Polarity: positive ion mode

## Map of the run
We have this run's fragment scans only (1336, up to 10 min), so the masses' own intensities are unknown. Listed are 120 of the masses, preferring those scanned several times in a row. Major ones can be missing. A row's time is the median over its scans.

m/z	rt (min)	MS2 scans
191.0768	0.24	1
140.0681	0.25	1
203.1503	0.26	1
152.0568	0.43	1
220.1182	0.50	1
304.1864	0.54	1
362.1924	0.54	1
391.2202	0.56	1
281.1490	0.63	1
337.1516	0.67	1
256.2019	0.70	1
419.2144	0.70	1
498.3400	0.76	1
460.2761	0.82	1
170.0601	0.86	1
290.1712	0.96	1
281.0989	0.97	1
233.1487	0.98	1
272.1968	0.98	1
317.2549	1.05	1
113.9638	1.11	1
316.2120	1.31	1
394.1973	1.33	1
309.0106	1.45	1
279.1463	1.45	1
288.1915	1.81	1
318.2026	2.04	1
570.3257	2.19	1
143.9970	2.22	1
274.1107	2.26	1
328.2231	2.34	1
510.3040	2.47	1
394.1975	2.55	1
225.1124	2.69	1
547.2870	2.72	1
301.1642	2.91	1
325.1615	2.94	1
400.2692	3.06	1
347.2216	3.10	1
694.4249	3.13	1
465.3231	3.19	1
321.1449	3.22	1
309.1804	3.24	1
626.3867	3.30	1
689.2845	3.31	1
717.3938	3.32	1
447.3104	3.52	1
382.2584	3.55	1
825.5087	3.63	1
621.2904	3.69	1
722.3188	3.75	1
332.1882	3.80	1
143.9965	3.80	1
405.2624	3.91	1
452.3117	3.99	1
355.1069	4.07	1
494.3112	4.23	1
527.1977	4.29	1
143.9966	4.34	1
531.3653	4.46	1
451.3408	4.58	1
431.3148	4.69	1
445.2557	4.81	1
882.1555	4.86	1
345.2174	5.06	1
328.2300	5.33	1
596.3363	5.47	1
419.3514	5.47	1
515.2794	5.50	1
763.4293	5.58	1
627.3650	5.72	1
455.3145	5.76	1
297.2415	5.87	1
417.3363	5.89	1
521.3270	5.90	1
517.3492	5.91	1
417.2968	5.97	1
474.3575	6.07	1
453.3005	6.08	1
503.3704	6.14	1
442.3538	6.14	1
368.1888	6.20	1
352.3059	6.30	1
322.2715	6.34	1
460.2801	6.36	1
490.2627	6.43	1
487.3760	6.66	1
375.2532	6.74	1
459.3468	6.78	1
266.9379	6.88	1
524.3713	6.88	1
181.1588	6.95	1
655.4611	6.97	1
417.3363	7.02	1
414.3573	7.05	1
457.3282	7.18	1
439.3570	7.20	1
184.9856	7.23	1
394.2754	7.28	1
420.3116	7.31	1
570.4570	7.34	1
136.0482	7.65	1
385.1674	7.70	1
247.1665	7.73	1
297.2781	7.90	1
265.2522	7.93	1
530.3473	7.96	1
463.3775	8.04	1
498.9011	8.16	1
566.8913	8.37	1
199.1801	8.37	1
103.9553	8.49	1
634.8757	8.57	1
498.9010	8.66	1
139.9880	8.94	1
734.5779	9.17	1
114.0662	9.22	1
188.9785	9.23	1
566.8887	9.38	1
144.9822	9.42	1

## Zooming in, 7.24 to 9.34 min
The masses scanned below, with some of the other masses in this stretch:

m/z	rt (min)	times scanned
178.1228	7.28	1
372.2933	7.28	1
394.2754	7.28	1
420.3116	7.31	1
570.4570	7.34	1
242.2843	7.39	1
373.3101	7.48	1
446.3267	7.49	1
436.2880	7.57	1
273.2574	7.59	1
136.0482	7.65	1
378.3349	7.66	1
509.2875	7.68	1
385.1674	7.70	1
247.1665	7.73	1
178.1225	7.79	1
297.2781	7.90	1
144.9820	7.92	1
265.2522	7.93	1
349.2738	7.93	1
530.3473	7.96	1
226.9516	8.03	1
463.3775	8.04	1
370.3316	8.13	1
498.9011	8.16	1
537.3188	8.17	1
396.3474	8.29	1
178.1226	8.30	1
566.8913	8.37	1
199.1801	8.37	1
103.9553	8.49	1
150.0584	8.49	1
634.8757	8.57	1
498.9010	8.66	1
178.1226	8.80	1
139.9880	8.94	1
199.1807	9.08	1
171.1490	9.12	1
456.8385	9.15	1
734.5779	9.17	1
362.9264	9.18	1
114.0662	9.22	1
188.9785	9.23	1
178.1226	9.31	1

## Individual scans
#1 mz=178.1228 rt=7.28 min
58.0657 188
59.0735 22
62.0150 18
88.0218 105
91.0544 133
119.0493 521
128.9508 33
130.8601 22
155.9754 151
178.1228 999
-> Composition C11H16NO+; not identified further.
Candidates for C11H16NO [M]+, with the chance of each: trimethyl(phenacyl)azanium, C[N+](C)(C)CC(=O)c1ccccc1 (0.23); (3-formylphenyl)methyl-trimethylazanium, C[N+](C)(C)Cc1cccc(C=O)c1 (0.18); (2-formylphenyl)methyl-trimethylazanium, C[N+](C)(C)Cc1ccccc1C=O (0.17); (4-formylphenyl)methyl-trimethylazanium, C[N+](C)(C)Cc1ccc(C=O)cc1 (0.04); something else (0.38)
Annotated peaks: 178.1228 precursor; 119.0493 C8H7O+ (C3H9N lost); 91.0544 C7H7+ (C4H9NO lost); 58.0657 C3H8N+

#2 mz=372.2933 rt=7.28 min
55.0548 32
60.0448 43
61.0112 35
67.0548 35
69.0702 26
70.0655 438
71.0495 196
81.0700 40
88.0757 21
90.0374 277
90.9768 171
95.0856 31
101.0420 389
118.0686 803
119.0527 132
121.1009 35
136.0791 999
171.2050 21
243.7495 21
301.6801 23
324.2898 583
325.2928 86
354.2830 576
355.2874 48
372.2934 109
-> C21H42NO2S+; most likely C21H41NO2S as [M+H]+. No structure assigned.
Candidates for C21H41NO2S [M+H]+, with the chance of each: CCCCCCC=CCCCCCCCC(=O)NC(CO)CCSC (in silico) (0.13); something else (0.87)
Annotated peaks: 372.2934 precursor; 354.2830 C21H40NOS+ (H2O lost); 324.2898 C20H38NO2+ (CH4S lost); 136.0791 C5H14NOS+; 119.0527 C5H11OS+; 118.0686 C5H12NS+; 101.0420 C5H9S+; 90.0374 C3H8NS+; 71.0495 C4H7O+; 70.0655 C4H8N+; 60.0448 C2H6NO+

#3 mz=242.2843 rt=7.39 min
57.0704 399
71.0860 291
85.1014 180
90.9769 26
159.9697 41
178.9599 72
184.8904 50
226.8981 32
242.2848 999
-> Composition C16H36N+; not identified further. Class: Organonitrogen compounds.
Annotated peaks: 242.2848 precursor; 85.1014 C6H13+; 71.0860 C5H11+; 57.0704 C4H9+

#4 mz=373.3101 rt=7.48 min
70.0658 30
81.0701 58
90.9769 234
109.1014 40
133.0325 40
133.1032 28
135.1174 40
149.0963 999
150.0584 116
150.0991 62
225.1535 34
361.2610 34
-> Formula candidates: C25H41O2+, score 0.57. Under C25H41O2+: fragments: 149.0963 C10H13O+, 135.1174 C10H15+, 81.0701 C6H9+.

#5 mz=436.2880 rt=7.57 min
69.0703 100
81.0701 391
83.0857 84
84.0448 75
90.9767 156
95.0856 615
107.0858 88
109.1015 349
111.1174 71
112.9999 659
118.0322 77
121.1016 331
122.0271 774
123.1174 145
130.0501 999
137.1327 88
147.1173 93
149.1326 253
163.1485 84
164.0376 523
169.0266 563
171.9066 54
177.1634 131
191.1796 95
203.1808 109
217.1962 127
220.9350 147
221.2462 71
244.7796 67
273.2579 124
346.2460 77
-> C25H42NO3S+; most likely C25H41NO3S as [M+H]+. No structure assigned. Class: Prenol lipids.
Candidates for C25H41NO3S [M+H]+, with the chance of each: N-Acetyl-S-geranylgeranyl-cysteine, CC(=O)NC(CSCC=C(C)CCC=C(C)CCC=C(C)CCC=C(C)C)C(=O)O (0.48); CC(=O)NC(CSC(C=C(C)CCC=C(C)C)CC=C(C)CCC=C(C)C)C(=O)O (0.04); something else (0.48)
Annotated peaks: 273.2579 C20H33+; 217.1962 C16H25+; 191.1796 C14H23+; 177.1634 C13H21+; 164.0376 C5H10NO3S+; 163.1485 C12H19+; 149.1326 C11H17+; 147.1173 C11H15+; 137.1327 C10H17+; 130.0501 C5H8NO3+; 123.1174 C9H15+; 122.0271 C3H8NO2S+; 121.1016 C9H13+; 118.0322 C4H8NOS+; 111.1174 C8H15+; 109.1015 C8H13+; 107.0858 C8H11+; 95.0856 C7H11+; 84.0448 C4H6NO+; 83.0857 C6H11+; 81.0701 C6H9+; 69.0703 C5H9+

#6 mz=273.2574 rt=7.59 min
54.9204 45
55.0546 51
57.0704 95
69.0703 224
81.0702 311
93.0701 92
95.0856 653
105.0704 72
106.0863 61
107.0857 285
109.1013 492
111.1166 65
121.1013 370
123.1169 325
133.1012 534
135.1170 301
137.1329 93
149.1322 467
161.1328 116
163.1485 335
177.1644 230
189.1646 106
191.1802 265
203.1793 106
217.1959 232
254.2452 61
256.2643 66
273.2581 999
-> Composition C20H33+; not identified further.
Annotated peaks: 273.2581 precursor; 217.1959 C16H25+ (C4H8 lost); 203.1793 C15H23+ (C5H10 lost); 191.1802 C14H23+ (C6H10 lost); 189.1646 C14H21+ (C6H12 lost); 177.1644 C13H21+ (C7H12 lost); 163.1485 C12H19+; 161.1328 C12H17+; 149.1322 C11H17+; 137.1329 C10H17+; 135.1170 C10H15+; 133.1012 C10H13+; 123.1169 C9H15+; 121.1013 C9H13+; 111.1166 C8H15+; 109.1013 C8H13+; 107.0857 C8H11+; 105.0704 C8H9+; 95.0856 C7H11+; 93.0701 C7H9+; 81.0702 C6H9+; 69.0703 C5H9+; 57.0704 C4H9+; 55.0546 C4H7+

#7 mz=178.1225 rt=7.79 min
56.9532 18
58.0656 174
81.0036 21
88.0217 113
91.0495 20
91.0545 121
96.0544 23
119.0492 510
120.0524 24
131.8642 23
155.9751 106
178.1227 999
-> Composition C11H16NO+; not identified further.
Candidates for C11H16NO [M]+, with the chance of each: trimethyl(phenacyl)azanium, C[N+](C)(C)CC(=O)c1ccccc1 (0.22); (2-formylphenyl)methyl-trimethylazanium, C[N+](C)(C)Cc1ccccc1C=O (0.14); (3-formylphenyl)methyl-trimethylazanium, C[N+](C)(C)Cc1cccc(C=O)c1 (0.10); (4-formylphenyl)methyl-trimethylazanium, C[N+](C)(C)Cc1ccc(C=O)cc1 (0.03); something else (0.51)
Annotated peaks: 178.1227 precursor; 119.0492 C8H7O+ (C3H9N lost); 91.0545 C7H7+ (C4H9NO lost); 58.0656 C3H8N+

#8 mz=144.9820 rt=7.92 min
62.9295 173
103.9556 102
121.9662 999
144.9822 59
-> Likely inorganic or metal-containing ion.

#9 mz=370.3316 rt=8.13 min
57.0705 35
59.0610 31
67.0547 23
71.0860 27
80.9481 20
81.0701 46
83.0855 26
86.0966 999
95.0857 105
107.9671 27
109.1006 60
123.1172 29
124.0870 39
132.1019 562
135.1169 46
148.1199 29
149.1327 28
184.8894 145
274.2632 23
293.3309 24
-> C22H44NO3+; most likely C22H43NO3 as [M+H]+. No structure assigned. Class: Carboxylic acids and derivatives.
Annotated peaks: 135.1169 C10H15+; 132.1019 C6H14NO2+; 109.1006 C8H13+; 95.0857 C7H11+; 86.0966 C5H12N+; 81.0701 C6H9+

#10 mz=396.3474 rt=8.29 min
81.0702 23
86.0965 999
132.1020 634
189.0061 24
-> [M+H]+ of FA 18:1 amide of leucine, C24H45NO3.
Annotated peaks: 132.1020 C6H14NO2+; 86.0965 C5H12N+

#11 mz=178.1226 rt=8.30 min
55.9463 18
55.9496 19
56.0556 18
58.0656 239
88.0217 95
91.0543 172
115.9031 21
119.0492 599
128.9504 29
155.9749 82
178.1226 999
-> Composition C11H16NO+; not identified further.
Candidates for C11H16NO [M]+, with the chance of each: (3-formylphenyl)methyl-trimethylazanium, C[N+](C)(C)Cc1cccc(C=O)c1 (0.34); (2-formylphenyl)methyl-trimethylazanium, C[N+](C)(C)Cc1ccccc1C=O (0.27); trimethyl(phenacyl)azanium, C[N+](C)(C)CC(=O)c1ccccc1 (0.16); (4-formylphenyl)methyl-trimethylazanium, C[N+](C)(C)Cc1ccc(C=O)cc1 (0.04); something else (0.19)
Annotated peaks: 178.1226 precursor; 119.0492 C8H7O+ (C3H9N lost); 91.0543 C7H7+ (C4H9NO lost); 58.0656 C3H8N+

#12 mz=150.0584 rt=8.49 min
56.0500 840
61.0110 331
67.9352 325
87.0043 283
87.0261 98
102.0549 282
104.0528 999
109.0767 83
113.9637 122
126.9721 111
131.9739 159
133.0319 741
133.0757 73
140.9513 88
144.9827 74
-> Tentative: Methionine (C5H11NO2S, [M+H]+), CSCCC(N)C(=O)O, or a close isomer. Belongs to Organic acids and derivatives > Carboxylic acids and derivatives.
Annotated peaks: 133.0319 C5H9O2S+ (NH3 lost); 104.0528 C4H10NS+ (CH2O2 lost); 102.0549 C4H8NO2+ (CH4S lost); 87.0261 C4H7S+ (CH5NO2 lost); 61.0110 C2H5S+ (C3H7NO2 lost); 56.0500 C3H6N+ (C2H6O2S lost)

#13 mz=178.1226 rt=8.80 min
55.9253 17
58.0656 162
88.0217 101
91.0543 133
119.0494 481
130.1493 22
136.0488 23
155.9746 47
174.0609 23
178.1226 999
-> Composition C11H16NO+; not identified further.
Candidates for C11H16NO [M]+, with the chance of each: (3-formylphenyl)methyl-trimethylazanium, C[N+](C)(C)Cc1cccc(C=O)c1 (0.34); (2-formylphenyl)methyl-trimethylazanium, C[N+](C)(C)Cc1ccccc1C=O (0.27); trimethyl(phenacyl)azanium, C[N+](C)(C)CC(=O)c1ccccc1 (0.16); (4-formylphenyl)methyl-trimethylazanium, C[N+](C)(C)Cc1ccc(C=O)cc1 (0.04); something else (0.19)
Annotated peaks: 178.1226 precursor; 119.0494 C8H7O+ (C3H9N lost); 91.0543 C7H7+ (C4H9NO lost); 58.0656 C3H8N+

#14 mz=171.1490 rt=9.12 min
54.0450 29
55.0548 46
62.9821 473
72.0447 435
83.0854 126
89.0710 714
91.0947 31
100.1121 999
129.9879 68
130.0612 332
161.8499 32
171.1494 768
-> C9H19N2O+; most likely C9H18N2O as [M+H]+. No structure assigned.
Annotated peaks: 171.1494 precursor; 100.1121 C6H14N+ (C3H5NO lost); 89.0710 C3H9N2O+ (C6H10 lost); 83.0854 C6H11+ (C3H8N2O lost); 72.0447 C3H6NO+ (C6H13N lost); 55.0548 C4H7+

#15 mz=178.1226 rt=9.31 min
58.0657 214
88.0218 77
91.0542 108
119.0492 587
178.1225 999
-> Composition C11H16NO+; not identified further. Class: Benzene and substituted derivatives.
Candidates for C11H16NO [M]+, with the chance of each: (3-formylphenyl)methyl-trimethylazanium, C[N+](C)(C)Cc1cccc(C=O)c1 (0.34); (2-formylphenyl)methyl-trimethylazanium, C[N+](C)(C)Cc1ccccc1C=O (0.27); trimethyl(phenacyl)azanium, C[N+](C)(C)CC(=O)c1ccccc1 (0.16); (4-formylphenyl)methyl-trimethylazanium, C[N+](C)(C)Cc1ccc(C=O)cc1 (0.04); something else (0.19)
Annotated peaks: 178.1225 precursor; 119.0492 C8H7O+ (C3H9N lost); 91.0542 C7H7+ (C4H9NO lost); 58.0657 C3H8N+

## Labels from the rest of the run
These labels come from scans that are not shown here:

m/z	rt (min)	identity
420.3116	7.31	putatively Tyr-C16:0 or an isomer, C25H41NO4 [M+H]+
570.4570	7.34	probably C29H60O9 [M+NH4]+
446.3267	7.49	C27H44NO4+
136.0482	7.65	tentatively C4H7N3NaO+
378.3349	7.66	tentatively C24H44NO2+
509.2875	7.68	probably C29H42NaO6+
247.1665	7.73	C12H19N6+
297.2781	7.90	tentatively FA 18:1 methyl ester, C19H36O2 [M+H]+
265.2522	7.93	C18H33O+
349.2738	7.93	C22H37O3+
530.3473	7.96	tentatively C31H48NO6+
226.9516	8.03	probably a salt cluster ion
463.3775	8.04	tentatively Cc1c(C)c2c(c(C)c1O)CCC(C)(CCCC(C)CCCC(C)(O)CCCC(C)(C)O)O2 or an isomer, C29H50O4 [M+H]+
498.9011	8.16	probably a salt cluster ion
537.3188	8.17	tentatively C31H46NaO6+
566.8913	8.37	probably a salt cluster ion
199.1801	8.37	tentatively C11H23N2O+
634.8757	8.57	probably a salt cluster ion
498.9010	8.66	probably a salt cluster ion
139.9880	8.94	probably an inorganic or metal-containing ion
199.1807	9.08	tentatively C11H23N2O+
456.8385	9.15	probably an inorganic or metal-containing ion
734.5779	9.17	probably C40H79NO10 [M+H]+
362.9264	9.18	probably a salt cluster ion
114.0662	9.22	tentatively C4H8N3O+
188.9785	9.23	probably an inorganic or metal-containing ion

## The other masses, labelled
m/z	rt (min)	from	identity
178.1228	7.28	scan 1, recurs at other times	C11H16NO+ (perhaps background, or a peak's tail)
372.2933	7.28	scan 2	probably C21H41NO2S [M+H]+
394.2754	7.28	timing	probably [M+Na]+ of the molecule that gives 372.2933 (C21H41NO2S)
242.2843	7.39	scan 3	C16H36N+
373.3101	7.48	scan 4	unknown
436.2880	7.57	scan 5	probably C25H41NO3S [M+H]+
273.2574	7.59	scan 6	C20H33+
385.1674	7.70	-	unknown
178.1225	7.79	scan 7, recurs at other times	C11H16NO+ (perhaps background, or a peak's tail)
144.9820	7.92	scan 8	probably an inorganic or metal-containing ion
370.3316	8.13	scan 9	probably C22H43NO3 [M+H]+
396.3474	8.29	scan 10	FA 18:1 amide of leucine, C24H45NO3 [M+H]+
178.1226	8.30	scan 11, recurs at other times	C11H16NO+ (perhaps background, or a peak's tail)
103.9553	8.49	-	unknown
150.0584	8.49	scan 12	tentatively Methionine or an isomer, C5H11NO2S [M+H]+
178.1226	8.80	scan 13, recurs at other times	C11H16NO+ (perhaps background, or a peak's tail)
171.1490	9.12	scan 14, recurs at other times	probably C9H18N2O [M+H]+ (perhaps background, or a peak's tail)
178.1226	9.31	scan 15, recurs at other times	C11H16NO+ (perhaps background, or a peak's tail)

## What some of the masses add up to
- At 7.28 min, 2 masses probably come from one molecule, C21H41NO2S: 372.2933 [M+H]+ and 394.2754 [M+Na]+.